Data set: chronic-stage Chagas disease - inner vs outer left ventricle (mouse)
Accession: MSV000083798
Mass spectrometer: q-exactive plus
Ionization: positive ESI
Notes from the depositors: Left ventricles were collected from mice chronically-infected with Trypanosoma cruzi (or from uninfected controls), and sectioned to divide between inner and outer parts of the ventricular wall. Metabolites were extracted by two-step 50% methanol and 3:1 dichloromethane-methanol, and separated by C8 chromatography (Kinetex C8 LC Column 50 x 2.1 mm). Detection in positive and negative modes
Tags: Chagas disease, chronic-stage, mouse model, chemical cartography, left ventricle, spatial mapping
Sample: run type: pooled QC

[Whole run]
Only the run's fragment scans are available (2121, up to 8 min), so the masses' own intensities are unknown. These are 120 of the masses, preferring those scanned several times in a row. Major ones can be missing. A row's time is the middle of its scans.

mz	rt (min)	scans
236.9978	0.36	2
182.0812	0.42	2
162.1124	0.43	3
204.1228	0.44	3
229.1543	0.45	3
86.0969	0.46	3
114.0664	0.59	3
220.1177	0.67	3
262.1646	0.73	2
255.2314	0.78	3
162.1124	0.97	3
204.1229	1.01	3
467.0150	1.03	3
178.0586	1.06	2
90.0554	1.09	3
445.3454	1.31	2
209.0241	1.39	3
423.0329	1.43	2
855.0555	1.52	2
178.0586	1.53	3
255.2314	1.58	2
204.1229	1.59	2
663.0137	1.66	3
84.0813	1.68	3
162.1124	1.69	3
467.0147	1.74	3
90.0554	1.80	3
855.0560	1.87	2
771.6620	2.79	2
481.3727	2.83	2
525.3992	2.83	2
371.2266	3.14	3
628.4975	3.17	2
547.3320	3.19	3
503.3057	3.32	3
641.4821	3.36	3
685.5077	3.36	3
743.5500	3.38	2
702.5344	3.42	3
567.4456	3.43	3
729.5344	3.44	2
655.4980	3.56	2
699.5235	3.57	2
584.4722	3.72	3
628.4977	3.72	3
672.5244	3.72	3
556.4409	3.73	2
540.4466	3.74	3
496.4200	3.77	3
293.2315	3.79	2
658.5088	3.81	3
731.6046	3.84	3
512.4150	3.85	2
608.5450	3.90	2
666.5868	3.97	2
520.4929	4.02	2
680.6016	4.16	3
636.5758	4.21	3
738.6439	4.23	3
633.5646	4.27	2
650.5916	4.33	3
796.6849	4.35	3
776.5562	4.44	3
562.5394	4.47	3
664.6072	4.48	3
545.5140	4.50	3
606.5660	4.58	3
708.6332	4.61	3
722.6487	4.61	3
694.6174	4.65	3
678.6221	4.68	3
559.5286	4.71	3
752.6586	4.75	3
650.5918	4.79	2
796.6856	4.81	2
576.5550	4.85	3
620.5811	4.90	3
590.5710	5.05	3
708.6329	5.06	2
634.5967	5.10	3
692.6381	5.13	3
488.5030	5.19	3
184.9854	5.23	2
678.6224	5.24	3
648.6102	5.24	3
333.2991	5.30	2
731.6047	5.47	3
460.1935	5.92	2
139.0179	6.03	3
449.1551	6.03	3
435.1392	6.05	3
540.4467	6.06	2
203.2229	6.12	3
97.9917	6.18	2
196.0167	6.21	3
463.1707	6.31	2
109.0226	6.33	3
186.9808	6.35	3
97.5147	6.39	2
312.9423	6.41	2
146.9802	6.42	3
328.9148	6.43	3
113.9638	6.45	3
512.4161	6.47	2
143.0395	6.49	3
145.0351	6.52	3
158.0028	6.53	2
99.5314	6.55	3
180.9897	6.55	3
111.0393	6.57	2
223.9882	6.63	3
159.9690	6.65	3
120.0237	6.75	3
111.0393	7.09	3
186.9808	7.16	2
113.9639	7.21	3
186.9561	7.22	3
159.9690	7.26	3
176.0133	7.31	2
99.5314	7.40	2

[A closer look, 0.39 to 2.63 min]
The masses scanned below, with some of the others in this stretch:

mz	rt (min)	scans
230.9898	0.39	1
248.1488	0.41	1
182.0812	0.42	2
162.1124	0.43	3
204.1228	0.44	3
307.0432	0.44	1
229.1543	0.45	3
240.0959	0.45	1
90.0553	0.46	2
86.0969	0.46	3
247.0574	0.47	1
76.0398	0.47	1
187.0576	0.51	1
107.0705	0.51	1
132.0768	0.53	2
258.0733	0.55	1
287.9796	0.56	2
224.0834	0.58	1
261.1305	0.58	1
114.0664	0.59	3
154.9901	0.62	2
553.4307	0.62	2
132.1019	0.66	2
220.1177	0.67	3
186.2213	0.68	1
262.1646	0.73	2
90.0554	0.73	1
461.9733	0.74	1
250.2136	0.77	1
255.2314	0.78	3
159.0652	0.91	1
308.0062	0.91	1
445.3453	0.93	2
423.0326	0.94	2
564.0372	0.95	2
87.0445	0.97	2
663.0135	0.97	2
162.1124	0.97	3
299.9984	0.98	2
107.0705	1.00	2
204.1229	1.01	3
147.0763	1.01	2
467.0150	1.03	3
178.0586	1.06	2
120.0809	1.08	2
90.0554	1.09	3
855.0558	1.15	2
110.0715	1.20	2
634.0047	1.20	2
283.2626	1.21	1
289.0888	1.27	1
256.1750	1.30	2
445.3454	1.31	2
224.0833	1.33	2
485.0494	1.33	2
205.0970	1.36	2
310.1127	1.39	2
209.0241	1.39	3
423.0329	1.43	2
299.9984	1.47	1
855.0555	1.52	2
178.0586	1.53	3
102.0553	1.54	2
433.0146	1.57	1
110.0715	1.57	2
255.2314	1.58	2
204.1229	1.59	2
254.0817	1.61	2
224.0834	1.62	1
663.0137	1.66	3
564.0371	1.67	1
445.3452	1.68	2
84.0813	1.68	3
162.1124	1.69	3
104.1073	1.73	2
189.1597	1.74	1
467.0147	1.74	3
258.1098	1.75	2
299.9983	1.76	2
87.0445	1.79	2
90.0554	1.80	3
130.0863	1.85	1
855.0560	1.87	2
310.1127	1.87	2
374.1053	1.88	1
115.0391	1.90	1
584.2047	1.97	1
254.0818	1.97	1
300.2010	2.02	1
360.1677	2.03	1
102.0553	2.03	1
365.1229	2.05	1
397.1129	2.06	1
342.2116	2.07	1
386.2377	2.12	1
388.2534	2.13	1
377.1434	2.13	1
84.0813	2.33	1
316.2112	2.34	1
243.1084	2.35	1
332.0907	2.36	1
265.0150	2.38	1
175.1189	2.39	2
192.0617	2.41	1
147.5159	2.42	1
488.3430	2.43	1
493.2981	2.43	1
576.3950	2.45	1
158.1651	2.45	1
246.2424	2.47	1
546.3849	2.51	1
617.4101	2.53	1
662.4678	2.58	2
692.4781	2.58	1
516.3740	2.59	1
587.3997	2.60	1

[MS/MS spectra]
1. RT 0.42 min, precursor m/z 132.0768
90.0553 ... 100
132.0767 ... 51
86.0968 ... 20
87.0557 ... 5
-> [M+H]+ of C4H9N3O2, probably Creatine, CN(CC(=O)O)C(=N)N. Class: Carboxylic acids and derivatives.
Chance of each structure for C4H9N3O2 [M+H]+:
- 0.89 Creatine, CN(CC(=O)O)C(=N)N
- 0.11 other
Peak assignments:
- 87.0557 C3H7N2O+ loss of CH3NO
- 90.0553 C3H8NO2+ loss of CH2N2
- 132.0767 C4H10N3O2+ precursor

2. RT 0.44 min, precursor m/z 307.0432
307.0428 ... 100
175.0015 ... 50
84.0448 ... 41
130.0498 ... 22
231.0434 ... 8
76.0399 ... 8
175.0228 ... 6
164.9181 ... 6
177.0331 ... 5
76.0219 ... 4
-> Losses from the precursor: C5H8O4 to 175.0015. Fragments with one fitting formula: 130.0498 C5H8NO3+, 84.0448 C4H6NO+, 76.0399 C2H6NO2+. Formula candidates: C8H12N4O7P+, score 0.45.

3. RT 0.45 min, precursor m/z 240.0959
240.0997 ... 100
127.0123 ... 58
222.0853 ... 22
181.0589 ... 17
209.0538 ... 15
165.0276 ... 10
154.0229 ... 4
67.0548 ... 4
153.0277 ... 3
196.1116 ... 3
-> Best ion formula, uncertain: C13H17ClNO+. What was isolated is the M+2 isotope of that ion.

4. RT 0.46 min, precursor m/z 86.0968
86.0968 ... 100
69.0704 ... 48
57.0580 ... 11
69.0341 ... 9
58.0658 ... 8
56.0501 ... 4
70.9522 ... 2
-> Likely formula C5H11N ([M+H]+, ion C5H12N+).
Chance of each structure for C5H11N [M+H]+:
- 0.15 pentan-2-imine, CCCC(C)=N
- 0.10 Piperidine, C1CCNCC1
- 0.75 other
Peak assignments:
- 56.0501 C3H6N+ loss of C2H6
- 58.0658 C3H8N+ loss of C2H4
- 69.0704 C5H9+ loss of NH3
- 86.0968 C5H12N+ precursor

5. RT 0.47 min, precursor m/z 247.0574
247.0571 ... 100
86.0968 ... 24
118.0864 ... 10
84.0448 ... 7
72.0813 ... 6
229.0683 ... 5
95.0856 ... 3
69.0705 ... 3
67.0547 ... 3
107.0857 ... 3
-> Fragments with one fitting formula: 118.0864 C5H12NO2+, 107.0857 C8H11+, 95.0856 C7H11+, 84.0448 C4H6NO+, 69.0705 C5H9+, 67.0547 C5H7+.

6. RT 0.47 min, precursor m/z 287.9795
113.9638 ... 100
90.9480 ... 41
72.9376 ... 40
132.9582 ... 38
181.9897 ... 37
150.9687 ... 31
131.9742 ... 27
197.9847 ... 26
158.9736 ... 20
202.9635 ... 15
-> Reads as inorganic or metal-containing ion.

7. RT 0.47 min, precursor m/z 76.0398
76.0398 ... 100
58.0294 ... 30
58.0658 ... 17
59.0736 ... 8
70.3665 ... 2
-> Best ion formula, uncertain: C2H6NO2+.
Chance of each structure for C2H5NO2 [M+H]+:
- 0.18 Glycine, NCC(=O)O
- 0.10 2-hydroxyacetamide, NC(=O)CO
- 0.05 2-aminooxiran-2-ol, NC1(O)CO1
- 0.04 3-aminooxiran-2-ol, NC1OC1O
- 0.04 Acetohydroxamic acid, CC(=O)NO
- 0.59 other
Peak assignments:
- 58.0294 C2H4NO+ loss of H2O
- 76.0398 C2H6NO2+ precursor

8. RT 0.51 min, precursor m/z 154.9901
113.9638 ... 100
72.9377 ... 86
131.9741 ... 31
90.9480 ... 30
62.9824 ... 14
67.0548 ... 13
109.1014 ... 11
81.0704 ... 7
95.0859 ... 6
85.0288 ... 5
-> Reads as inorganic or metal-containing ion.

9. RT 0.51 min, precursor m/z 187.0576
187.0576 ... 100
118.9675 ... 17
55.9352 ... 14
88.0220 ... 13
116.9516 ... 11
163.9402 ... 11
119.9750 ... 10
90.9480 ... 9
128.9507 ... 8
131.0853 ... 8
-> Reads as inorganic or metal-containing ion. This scan alone may not settle the call.

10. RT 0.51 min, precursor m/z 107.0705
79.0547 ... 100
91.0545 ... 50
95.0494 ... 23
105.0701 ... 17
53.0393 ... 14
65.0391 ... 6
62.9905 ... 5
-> Best ion formula, uncertain: C4H11O3+. The call may need more than this one scan. Much of the strong signal is not assigned to this ion.

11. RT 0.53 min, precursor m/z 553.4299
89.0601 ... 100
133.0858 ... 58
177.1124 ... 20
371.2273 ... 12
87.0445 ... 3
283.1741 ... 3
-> Likely formula C29H60O9 ([M+H]+, ion C29H61O9+).
Chance of each structure for C29H60O9 [M+H]+:
- 0.14 CCCCCCCCCCCC(C)OCCOCCOCCOCCOCCOCCOCCOCCO
- 0.11 CCCCCCCCCCCCCOCCOCCOCCOCCOCCOCCOCCOCCO
- 0.75 other
Peak assignments:
- 89.0601 C4H9O2+
- 371.2273 C16H35O9+ loss of C13H26

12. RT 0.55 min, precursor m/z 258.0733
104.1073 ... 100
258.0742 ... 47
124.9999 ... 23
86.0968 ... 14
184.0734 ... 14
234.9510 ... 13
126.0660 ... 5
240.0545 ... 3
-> [M+K]+ of C9H17NO5, probably pantothenic acid, CC(C)(CO)C(O)C(=O)NCCC(=O)O. Another ion of the same compound would help confirm this.
Peak assignments:
- 86.0968 C5H12N+ loss of C4H5KO5
- 104.1073 C5H14NO+ loss of C4H3KO4
- 124.9999 C4H6KO2+ loss of C5H11NO3
- 258.0742 C9H17KNO5+ precursor

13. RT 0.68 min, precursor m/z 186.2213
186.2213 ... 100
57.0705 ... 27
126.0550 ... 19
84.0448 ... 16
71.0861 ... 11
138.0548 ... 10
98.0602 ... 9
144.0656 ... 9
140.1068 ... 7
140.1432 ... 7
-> Ion formula C12H28N+; adduct and structure open.

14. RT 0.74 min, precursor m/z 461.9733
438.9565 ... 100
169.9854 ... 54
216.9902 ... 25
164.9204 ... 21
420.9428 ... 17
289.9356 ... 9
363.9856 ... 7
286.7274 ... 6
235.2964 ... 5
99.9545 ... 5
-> Reads as inorganic or metal-containing ion.

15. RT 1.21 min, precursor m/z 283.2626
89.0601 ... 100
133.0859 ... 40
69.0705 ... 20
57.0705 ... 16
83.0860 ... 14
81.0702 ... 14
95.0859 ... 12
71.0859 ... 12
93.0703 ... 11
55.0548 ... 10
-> A weak lead: FA 18:1, C18H34O2, [M+H]+.
Peak assignments:
- 55.0548 C4H7+
- 57.0705 C4H9+
- 69.0705 C5H9+
- 71.0859 C5H11+
- 81.0702 C6H9+
- 83.0860 C6H11+
- 93.0703 C7H9+
- 95.0859 C7H11+ loss of C11H24O2

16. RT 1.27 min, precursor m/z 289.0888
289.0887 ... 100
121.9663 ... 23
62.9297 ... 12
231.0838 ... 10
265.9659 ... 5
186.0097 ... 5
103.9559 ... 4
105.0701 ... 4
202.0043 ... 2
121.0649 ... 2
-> Fragments with one fitting formula: 121.0649 C8H9O+, 105.0701 C8H9+.

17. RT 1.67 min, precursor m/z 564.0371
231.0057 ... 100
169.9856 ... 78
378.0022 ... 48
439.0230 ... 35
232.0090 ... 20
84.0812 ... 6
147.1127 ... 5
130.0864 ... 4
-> Fragments with one fitting formula: 147.1127 C6H15N2O2+, 84.0812 C5H10N+. Formula candidates: C13H20N5O16P2+, score 0.26.

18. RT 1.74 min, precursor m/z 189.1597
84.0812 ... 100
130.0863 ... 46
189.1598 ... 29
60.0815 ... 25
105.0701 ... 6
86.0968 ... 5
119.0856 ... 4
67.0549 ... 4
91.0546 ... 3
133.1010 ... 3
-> Ion formula C9H21N2O2+; adduct and structure open. Class: Carboxylic acids and derivatives.
Peak assignments:
- 60.0815 C3H10N+ loss of C6H11NO2
- 67.0549 C5H7+
- 84.0812 C5H10N+ loss of C4H11NO2
- 86.0968 C5H12N+ loss of C4H9NO2
- 130.0863 C6H12NO2+ loss of C3H9N
- 189.1598 C9H21N2O2+ precursor

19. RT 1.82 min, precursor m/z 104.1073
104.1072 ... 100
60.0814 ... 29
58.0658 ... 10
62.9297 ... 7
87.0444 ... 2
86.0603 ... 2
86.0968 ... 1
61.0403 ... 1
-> Ion formula C5H14NO+; adduct and structure open. Class: Organonitrogen compounds. Possibly formed in the source.
Peak assignments:
- 58.0658 C3H8N+ loss of C2H6O
- 60.0814 C3H10N+ loss of C2H4O
- 104.1072 C5H14NO+ precursor

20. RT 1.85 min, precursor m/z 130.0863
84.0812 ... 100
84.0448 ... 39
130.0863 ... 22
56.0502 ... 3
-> Likely formula C6H11NO2 ([M+H]+, ion C6H12NO2+). Class: Carboxylic acids and derivatives.
Chance of each structure for C6H11NO2 [M+H]+:
- 0.35 Pipecolic acid, O=C(O)C1CCCCN1
- 0.65 other
Peak assignments:
- 84.0448 C4H6NO+ loss of C2H6O
- 84.0812 C5H10N+ loss of CH2O2
- 130.0863 C6H12NO2+ precursor

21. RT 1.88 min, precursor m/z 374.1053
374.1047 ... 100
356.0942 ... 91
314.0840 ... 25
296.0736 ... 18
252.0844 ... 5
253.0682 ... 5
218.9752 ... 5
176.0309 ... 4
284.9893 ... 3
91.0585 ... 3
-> Likely formula C13H21NO10 ([M+Na]+, ion C13H21NNaO10+). Class: Organooxygen compounds.
Chance of each structure for C13H21NO10 [M+Na]+:
- 0.24 N-Acetyl-9-O-acetylneuraminic acid, CC(=O)NC1C(O)CC(O)(C(=O)O)OC1C(O)C(O)COC(C)=O
- 0.15 CC(=O)NC1C(OC(C)=O)CC(O)(C(=O)O)OC1C(O)C(O)CO
- 0.08 7-O-Acetyl-N-acetylneuraminic acid, CC(=O)NC1C(O)CC(O)(C(=O)O)OC1C(OC(C)=O)C(O)CO
- 0.04 CC(=O)N(C(C)=O)C1C(O)CC(O)(C(=O)O)OC1C(O)C(O)CO
- 0.03 CC(=O)NC1C(O)CC(O)(C(=O)O)OC1C(O)C(CO)OC(C)=O
- 0.46 other
Peak assignments:
- 252.0844 C10H15NNaO5+ loss of C3H6O5
- 253.0682 C10H14NaO6+ loss of C3H7NO4
- 296.0736 C11H15NNaO7+ loss of C2H6O3
- 314.0840 C11H17NNaO8+ loss of C2H4O2
- 356.0942 C13H19NNaO9+ loss of H2O
- 374.1047 C13H21NNaO10+ precursor

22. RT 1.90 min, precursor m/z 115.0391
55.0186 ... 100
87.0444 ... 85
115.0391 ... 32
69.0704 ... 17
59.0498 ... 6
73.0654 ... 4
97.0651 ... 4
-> Ion formula C5H7O3+; adduct and structure open.
Peak assignments:
- 55.0186 C3H3O+ loss of C2H4O2
- 59.0498 C3H7O+ loss of C2O2
- 87.0444 C4H7O2+ loss of CO
- 115.0391 C5H7O3+ precursor

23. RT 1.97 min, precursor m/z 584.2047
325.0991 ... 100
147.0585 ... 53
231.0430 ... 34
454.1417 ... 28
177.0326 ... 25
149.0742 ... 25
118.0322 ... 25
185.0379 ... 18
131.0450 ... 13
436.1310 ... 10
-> Likely formula C21H37N5O10S2 ([M+H]+, ion C21H38N5O10S2+).
Chance of each structure for C21H37N5O10S2 [M+H]+:
- 0.23 CC(C)(CO)C(O)C(=O)NCCC(=O)NCCSSCC(NC(=O)CCC(N)C(=O)O)C(=O)NCC(=O)O (in silico)
- 0.77 other
Peak assignments:
- 118.0322 C4H8NOS+
- 131.0450 C4H7N2O3+
- 147.0585 C5H11N2OS+
- 149.0742 C5H13N2OS+
- 177.0326 C5H9N2O3S+
- 185.0379 C7H9N2O2S+

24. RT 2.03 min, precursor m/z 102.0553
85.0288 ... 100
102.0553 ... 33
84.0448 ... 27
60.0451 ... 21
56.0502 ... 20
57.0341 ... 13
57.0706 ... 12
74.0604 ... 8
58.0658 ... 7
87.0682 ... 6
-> Ion formula C4H8NO2+; adduct and structure open.
Peak assignments:
- 56.0502 C3H6N+ loss of CH2O2
- 57.0341 C3H5O+ loss of CH3NO
- 58.0658 C3H8N+ loss of CO2
- 60.0451 C2H6NO+ loss of C2H2O
- 74.0604 C3H8NO+ loss of CO
- 84.0448 C4H6NO+ loss of H2O
- 85.0288 C4H5O2+ loss of NH3
- 102.0553 C4H8NO2+ precursor

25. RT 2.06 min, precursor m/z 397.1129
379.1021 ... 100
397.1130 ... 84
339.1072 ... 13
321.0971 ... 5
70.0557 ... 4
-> C18H21O10+ fits the precursor's mass; [M+H]+ of C18H20O10. Structure not assigned.
Peak assignments:
- 321.0971 C16H17O7+ loss of C2H4O3
- 339.1072 C16H19O8+ loss of C2H2O2
- 379.1021 C18H19O9+ loss of H2O
- 397.1130 C18H21O10+ precursor

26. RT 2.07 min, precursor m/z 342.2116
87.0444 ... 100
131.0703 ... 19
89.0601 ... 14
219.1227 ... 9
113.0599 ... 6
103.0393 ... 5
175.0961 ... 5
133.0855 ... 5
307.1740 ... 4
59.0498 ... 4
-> Likely formula C14H28O8 ([M+NH4]+, ion C14H32NO8+).
Chance of each structure for C14H28O8 [M+NH4]+:
- 0.34 formylmethyl hexaethylene glycol, O=CCOCCOCCOCCOCCOCCOCCO
- 0.05 O=C(O)CCCOCCOCCOCCOCCOCCO (in silico)
- 0.61 other
Peak assignments:
- 87.0444 C4H7O2+
- 89.0601 C4H9O2+
- 103.0393 C4H7O3+
- 113.0599 C6H9O2+
- 131.0703 C6H11O3+
- 175.0961 C8H15O4+

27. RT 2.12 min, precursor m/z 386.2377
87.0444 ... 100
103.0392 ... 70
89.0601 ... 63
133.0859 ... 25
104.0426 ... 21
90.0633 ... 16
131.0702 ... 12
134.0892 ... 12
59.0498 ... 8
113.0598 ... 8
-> Likely formula C16H32O9 ([M+NH4]+, ion C16H36NO9+).
Chance of each structure for C16H32O9 [M+NH4]+:
- 0.11 CCOC(=O)COCCOCCOCCOCCOCCOCCO
- 0.03 OCCOCCOCCOC=COCCOCCOCCOCCO (in silico)
- 0.86 other
Peak assignments:
- 59.0498 C3H7O+
- 87.0444 C4H7O2+
- 89.0601 C4H9O2+
- 103.0392 C4H7O3+
- 113.0598 C6H9O2+
- 131.0702 C6H11O3+

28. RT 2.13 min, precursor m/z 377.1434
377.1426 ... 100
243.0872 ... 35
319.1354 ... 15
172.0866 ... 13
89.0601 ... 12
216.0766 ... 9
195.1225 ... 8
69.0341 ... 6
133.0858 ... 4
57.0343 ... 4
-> Fragments with one fitting formula: 172.0866 C10H10N3+, 89.0601 C4H9O2+, 69.0341 C4H5O+, 57.0343 C3H5O+.

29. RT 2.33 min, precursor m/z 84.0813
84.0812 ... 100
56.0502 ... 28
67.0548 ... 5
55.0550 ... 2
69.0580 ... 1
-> Losses from the precursor: NH3 to 67.0548, C2H4 to 56.0502. Fragments with one fitting formula: 67.0548 C5H7+, 56.0502 C3H6N+, 55.0550 C4H7+.

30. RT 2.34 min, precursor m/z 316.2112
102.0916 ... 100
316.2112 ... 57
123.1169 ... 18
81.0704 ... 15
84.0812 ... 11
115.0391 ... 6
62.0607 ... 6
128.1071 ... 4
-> Likely formula C16H29NO5 ([M+H]+, ion C16H30NO5+). Class: Fatty Acyls.
Chance of each structure for C16H29NO5 [M+H]+:
- 0.11 COC(=O)CCC(=O)OCCN1C(C)(C)CC(O)CC1(C)C
- 0.03 CC1(C)CC(OC(=O)CCCC(=O)O)CC(C)(C)N1CCO (in silico)
- 0.03 COC(=O)CCC(=O)OC1CC(C)(C)N(CCO)C(C)(C)C1 (in silico)
- 0.83 other
Peak assignments:
- 62.0607 C2H8NO+
- 81.0704 C6H9+
- 84.0812 C5H10N+
- 102.0916 C5H12NO+
- 115.0391 C5H7O3+
- 123.1169 C9H15+ loss of C7H15NO5
- 128.1071 C7H14NO+ loss of C9H16O4
- 316.2112 C16H30NO5+ precursor

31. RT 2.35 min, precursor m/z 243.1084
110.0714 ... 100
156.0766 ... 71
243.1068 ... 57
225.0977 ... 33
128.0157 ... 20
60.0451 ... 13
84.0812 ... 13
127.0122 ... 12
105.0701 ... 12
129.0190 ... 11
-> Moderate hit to Ser-His, NC(CO)C(=O)NC(Cc1cnc[nH]1)C(=O)O; C9H14N4O4 as [M+H]+. The formula is firmer than the structure. Compound class: Organic acids and derivatives / Carboxylic acids and derivatives.
Peak assignments:
- 60.0451 C2H6NO+ loss of C7H9N3O3
- 110.0714 C5H8N3+ loss of C4H7NO4
- 156.0766 C6H10N3O2+ loss of C3H5NO2
- 225.0977 C9H13N4O3+ loss of H2O
- 243.1068 C9H15N4O4+ precursor

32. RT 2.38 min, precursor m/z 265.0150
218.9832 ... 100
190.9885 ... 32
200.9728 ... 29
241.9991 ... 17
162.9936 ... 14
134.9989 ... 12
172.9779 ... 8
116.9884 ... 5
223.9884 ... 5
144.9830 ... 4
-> Reads as metal adduct ion.

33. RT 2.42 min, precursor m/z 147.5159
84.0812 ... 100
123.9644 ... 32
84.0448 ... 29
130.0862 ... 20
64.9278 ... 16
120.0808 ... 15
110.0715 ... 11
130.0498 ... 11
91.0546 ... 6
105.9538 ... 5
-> No confident match or formula.

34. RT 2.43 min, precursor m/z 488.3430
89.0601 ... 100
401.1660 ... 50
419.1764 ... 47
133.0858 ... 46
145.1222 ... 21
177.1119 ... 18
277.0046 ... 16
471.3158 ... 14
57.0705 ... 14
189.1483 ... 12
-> Likely formula C22H46O10 ([M+NH4]+, ion C22H50NO10+). Class: Organooxygen compounds.
Chance of each structure for C22H46O10 [M+NH4]+:
- 0.49 CCCCOCCOCCOCCOCCOCCOCCOCCOCCOCCO
- 0.51 other
Peak assignments:
- 57.0705 C4H9+
- 89.0601 C4H9O2+
- 145.1222 C8H17O2+
- 189.1483 C10H21O3+
- 471.3158 C22H47O10+ loss of NH3

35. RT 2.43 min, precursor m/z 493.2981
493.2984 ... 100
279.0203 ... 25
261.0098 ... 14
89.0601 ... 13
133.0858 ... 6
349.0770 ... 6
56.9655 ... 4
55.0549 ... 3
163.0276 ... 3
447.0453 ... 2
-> Elutes with scan 34, and the two masses fit one molecule, C22H46O10, as [M+NH4]+ there and [M+Na]+ here. So this ion is probably C22H46NaO10+.

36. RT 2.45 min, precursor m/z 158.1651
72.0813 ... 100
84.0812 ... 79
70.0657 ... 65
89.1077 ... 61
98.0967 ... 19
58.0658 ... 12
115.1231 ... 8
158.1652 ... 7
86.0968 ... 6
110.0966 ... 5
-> Likely formula C8H19N3 ([M+H]+, ion C8H20N3+). Class: Organonitrogen compounds.
Chance of each structure for C8H19N3 [M+H]+:
- 0.15 NCC=CCNCCCCN (in silico)
- 0.03 CNCCCNCC=CCN (in silico)
- 0.82 other
Peak assignments:
- 58.0658 C3H8N+ loss of C5H12N2
- 70.0657 C4H8N+ loss of C4H12N2
- 72.0813 C4H10N+ loss of C4H10N2
- 84.0812 C5H10N+ loss of C3H10N2
- 86.0968 C5H12N+ loss of C3H8N2
- 89.1077 C4H13N2+ loss of C4H7N
- 98.0967 C6H12N+ loss of C2H8N2
- 115.1231 C6H15N2+ loss of C2H5N
- 158.1652 C8H20N3+ precursor

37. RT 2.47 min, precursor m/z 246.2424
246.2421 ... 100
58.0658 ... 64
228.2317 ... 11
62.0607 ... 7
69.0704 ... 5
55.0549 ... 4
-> Likely formula C14H31NO2 ([M+H]+, ion C14H32NO2+).
Chance of each structure for C14H31NO2 [M+H]+:
- 0.21 2-hydroxy-N,N-dimethyldodecan-1-amine oxide, CCCCCCCCCCC(O)C[N+](C)(C)[O-]
- 0.79 other
Peak assignments:
- 55.0549 C4H7+
- 58.0658 C3H8N+ loss of C11H24O2
- 62.0607 C2H8NO+ loss of C12H24O
- 69.0704 C5H9+
- 228.2317 C14H30NO+ loss of H2O
- 246.2421 C14H32NO2+ precursor

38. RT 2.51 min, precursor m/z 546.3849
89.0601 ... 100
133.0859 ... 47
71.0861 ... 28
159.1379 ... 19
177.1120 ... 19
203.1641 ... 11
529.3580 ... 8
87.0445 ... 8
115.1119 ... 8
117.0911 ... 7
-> Likely formula C25H52O11 ([M+NH4]+, ion C25H56NO11+). Class: Organooxygen compounds.
Chance of each structure for C25H52O11 [M+NH4]+:
- 0.22 CCCCCOCCOCCOCCOCCOCCOCCOCCOCCOCCOCCO
- 0.19 CC(C)CCOCCOCCOCCOCCOCCOCCOCCOCCOCCOCCO
- 0.17 CCC(C)COCCOCCOCCOCCOCCOCCOCCOCCOCCOCCO
- 0.42 other
Peak assignments:
- 71.0861 C5H11+
- 87.0445 C4H7O2+
- 89.0601 C4H9O2+
- 115.1119 C7H15O+
- 117.0911 C6H13O2+
- 159.1379 C9H19O2+
- 203.1641 C11H23O3+
- 529.3580 C25H53O11+ loss of NH3

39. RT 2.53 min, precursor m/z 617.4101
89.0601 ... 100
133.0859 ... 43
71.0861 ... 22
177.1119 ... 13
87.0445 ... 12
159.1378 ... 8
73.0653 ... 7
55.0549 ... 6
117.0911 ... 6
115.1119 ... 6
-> Ion formula C29H61O13+; adduct and structure open. Class: Organooxygen compounds.
Peak assignments:
- 55.0549 C4H7+
- 71.0861 C5H11+
- 73.0653 C4H9O+
- 87.0445 C4H7O2+
- 89.0601 C4H9O2+
- 115.1119 C7H15O+
- 117.0911 C6H13O2+
- 159.1378 C9H19O2+

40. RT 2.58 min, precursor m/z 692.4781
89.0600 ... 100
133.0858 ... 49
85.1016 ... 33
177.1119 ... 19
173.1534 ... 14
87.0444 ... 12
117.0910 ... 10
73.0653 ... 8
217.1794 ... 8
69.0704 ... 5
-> Likely formula C32H66O14 ([M+NH4]+, ion C32H70NO14+). Class: Organooxygen compounds.
Chance of each structure for C32H66O14 [M+NH4]+:
- 0.16 CCCCCCOCCOCCOCCOCCOCCOCCOCCOCCOCCOCCOCCOCCOCCO (in silico)
- 0.84 other
Peak assignments:
- 69.0704 C5H9+
- 73.0653 C4H9O+
- 85.1016 C6H13+
- 87.0444 C4H7O2+
- 89.0600 C4H9O2+
- 117.0910 C6H13O2+
- 173.1534 C10H21O2+
- 217.1794 C12H25O3+

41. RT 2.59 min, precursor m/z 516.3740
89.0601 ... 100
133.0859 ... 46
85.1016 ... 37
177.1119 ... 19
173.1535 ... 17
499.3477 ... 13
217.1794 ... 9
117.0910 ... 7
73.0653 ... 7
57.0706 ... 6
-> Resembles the [M+NH4]+ spectrum of Polidocanol (CCCCCCCCCCCCOCCOCCOCCOCCOCCOCCOCCOCCOCCO, m/z 600.4681); the precursor differs by -C6H12. Formula C24H50O10, [M+NH4]+. Suggests C6H12 fewer (shorter chain). Treat the relationship as a lead only.
Peak assignments:
- 57.0706 C4H9+
- 73.0653 C4H9O+
- 85.1016 C6H13+
- 89.0601 C4H9O2+
- 117.0910 C6H13O2+
- 173.1535 C10H21O2+
- 217.1794 C12H25O3+
- 499.3477 C24H51O10+ loss of NH3

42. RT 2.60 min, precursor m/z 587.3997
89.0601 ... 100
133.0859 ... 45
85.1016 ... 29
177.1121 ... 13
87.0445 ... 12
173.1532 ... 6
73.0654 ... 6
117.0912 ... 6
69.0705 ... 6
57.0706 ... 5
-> Ion formula C28H59O12+; adduct and structure open. Class: Organooxygen compounds.
Peak assignments:
- 57.0706 C4H9+
- 69.0705 C5H9+
- 73.0654 C4H9O+
- 85.1016 C6H13+
- 87.0445 C4H7O2+
- 89.0601 C4H9O2+
- 117.0912 C6H13O2+
- 173.1532 C10H21O2+

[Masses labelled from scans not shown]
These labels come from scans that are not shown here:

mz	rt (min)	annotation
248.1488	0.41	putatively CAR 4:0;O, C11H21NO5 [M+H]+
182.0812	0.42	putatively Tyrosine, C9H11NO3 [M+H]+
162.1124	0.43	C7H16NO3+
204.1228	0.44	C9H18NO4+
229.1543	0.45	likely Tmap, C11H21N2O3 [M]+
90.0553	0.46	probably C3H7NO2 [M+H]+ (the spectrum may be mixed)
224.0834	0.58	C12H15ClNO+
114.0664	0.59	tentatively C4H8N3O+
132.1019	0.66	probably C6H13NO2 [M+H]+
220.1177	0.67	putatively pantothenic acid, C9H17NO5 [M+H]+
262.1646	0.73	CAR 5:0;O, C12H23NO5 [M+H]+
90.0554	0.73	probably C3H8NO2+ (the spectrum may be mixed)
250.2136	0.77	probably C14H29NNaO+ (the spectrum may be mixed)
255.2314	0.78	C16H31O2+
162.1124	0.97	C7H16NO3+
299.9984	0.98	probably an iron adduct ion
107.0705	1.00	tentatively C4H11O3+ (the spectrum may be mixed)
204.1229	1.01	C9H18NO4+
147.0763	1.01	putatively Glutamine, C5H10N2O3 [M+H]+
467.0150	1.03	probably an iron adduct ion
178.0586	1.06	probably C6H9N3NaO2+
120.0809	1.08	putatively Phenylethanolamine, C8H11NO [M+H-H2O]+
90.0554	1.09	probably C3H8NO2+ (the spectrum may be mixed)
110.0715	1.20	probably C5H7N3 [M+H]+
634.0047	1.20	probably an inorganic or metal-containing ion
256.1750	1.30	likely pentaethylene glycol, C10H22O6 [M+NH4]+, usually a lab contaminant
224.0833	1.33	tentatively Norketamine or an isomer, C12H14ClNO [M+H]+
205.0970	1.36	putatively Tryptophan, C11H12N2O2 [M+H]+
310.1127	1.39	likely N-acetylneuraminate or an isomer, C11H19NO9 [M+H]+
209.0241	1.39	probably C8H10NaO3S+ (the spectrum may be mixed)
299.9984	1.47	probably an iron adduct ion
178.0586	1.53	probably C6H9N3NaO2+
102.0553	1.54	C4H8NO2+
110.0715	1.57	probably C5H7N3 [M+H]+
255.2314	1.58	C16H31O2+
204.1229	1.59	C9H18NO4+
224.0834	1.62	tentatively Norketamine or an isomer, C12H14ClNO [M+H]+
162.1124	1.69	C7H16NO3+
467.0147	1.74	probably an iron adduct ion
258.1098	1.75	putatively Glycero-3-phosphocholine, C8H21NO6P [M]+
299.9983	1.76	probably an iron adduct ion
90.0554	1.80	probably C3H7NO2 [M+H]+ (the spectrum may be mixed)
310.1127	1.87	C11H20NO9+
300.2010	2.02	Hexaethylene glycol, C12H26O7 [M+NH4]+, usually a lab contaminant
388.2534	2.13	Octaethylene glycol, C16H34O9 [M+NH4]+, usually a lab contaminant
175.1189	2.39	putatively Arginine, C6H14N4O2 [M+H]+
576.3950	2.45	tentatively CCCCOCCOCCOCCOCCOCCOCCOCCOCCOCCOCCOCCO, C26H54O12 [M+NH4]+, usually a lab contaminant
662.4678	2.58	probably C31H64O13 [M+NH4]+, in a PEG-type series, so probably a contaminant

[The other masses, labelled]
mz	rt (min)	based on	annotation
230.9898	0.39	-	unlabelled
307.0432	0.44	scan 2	unlabelled
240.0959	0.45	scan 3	perhaps an isotope peak of C13H17ClNO+
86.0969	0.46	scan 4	probably C5H11N [M+H]+
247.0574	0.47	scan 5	unlabelled
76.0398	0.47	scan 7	tentatively C2H6NO2+
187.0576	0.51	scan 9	probably an inorganic or metal-containing ion
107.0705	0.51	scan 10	tentatively C4H11O3+ (the spectrum may be mixed)
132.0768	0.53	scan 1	likely Creatine, C4H9N3O2 [M+H]+
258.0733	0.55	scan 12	likely pantothenic acid, C9H17NO5 [M+K]+
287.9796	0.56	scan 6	probably an inorganic or metal-containing ion
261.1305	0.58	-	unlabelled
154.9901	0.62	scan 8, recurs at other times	probably an inorganic or metal-containing ion (perhaps background, or a peak's tail)
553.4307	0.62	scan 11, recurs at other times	probably C29H60O9 [M+H]+ (perhaps background, or a peak's tail)
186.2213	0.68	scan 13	probably C12H28N+
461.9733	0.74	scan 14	probably an inorganic or metal-containing ion
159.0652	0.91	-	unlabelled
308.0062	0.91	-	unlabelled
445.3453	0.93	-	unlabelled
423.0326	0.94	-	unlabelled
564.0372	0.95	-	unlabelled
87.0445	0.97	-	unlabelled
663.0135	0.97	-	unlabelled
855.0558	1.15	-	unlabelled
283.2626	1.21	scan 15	tentatively FA 18:1, C18H34O2 [M+H]+
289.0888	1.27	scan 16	unlabelled
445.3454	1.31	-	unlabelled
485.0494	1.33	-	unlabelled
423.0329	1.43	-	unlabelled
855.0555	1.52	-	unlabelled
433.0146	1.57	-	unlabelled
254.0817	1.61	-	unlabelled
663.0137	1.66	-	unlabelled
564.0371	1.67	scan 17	unlabelled
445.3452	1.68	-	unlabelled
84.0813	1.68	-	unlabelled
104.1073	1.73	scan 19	C5H14NO+
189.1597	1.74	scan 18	C9H21N2O2+
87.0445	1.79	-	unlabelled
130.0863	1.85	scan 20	probably C6H11NO2 [M+H]+
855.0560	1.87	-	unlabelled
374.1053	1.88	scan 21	probably C13H21NO10 [M+Na]+
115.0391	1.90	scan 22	C5H7O3+
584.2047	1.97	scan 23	probably C21H37N5O10S2 [M+H]+
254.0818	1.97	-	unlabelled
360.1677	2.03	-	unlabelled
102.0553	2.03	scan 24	C4H8NO2+
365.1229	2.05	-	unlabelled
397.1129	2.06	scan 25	probably C18H20O10 [M+H]+
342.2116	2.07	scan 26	probably C14H28O8 [M+NH4]+
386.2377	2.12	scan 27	probably C16H32O9 [M+NH4]+
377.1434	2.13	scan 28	unlabelled
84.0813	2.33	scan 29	unlabelled
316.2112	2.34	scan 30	probably C16H29NO5 [M+H]+
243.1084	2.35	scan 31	tentatively Ser-His or an isomer, C9H14N4O4 [M+H]+
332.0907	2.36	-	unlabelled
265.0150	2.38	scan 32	probably a metal adduct ion
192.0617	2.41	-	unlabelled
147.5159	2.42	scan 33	unlabelled
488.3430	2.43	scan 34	probably C22H46O10 [M+NH4]+, in a PEG-type series, so probably a contaminant
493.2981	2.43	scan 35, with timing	probably [M+Na]+ of the molecule that gives 488.3430 (C22H46O10), in a PEG-type series, so probably a contaminant
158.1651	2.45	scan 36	probably C8H19N3 [M+H]+
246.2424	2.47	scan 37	probably C14H31NO2 [M+H]+
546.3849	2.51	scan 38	probably C25H52O11 [M+NH4]+, in a PEG-type series, so probably a contaminant
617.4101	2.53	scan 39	C29H61O13+
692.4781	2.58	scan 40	probably C32H66O14 [M+NH4]+, in a PEG-type series, so probably a contaminant
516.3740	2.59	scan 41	probably C24H50O10 [M+NH4]+, in a PEG-type series, so probably a contaminant
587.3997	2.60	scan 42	C28H59O12+

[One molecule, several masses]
- At 2.43 min, 2 masses probably come from one molecule, C22H46O10, in a PEG-type series, so probably a contaminant: 488.3430 [M+NH4]+ and 493.2981 [M+Na]+.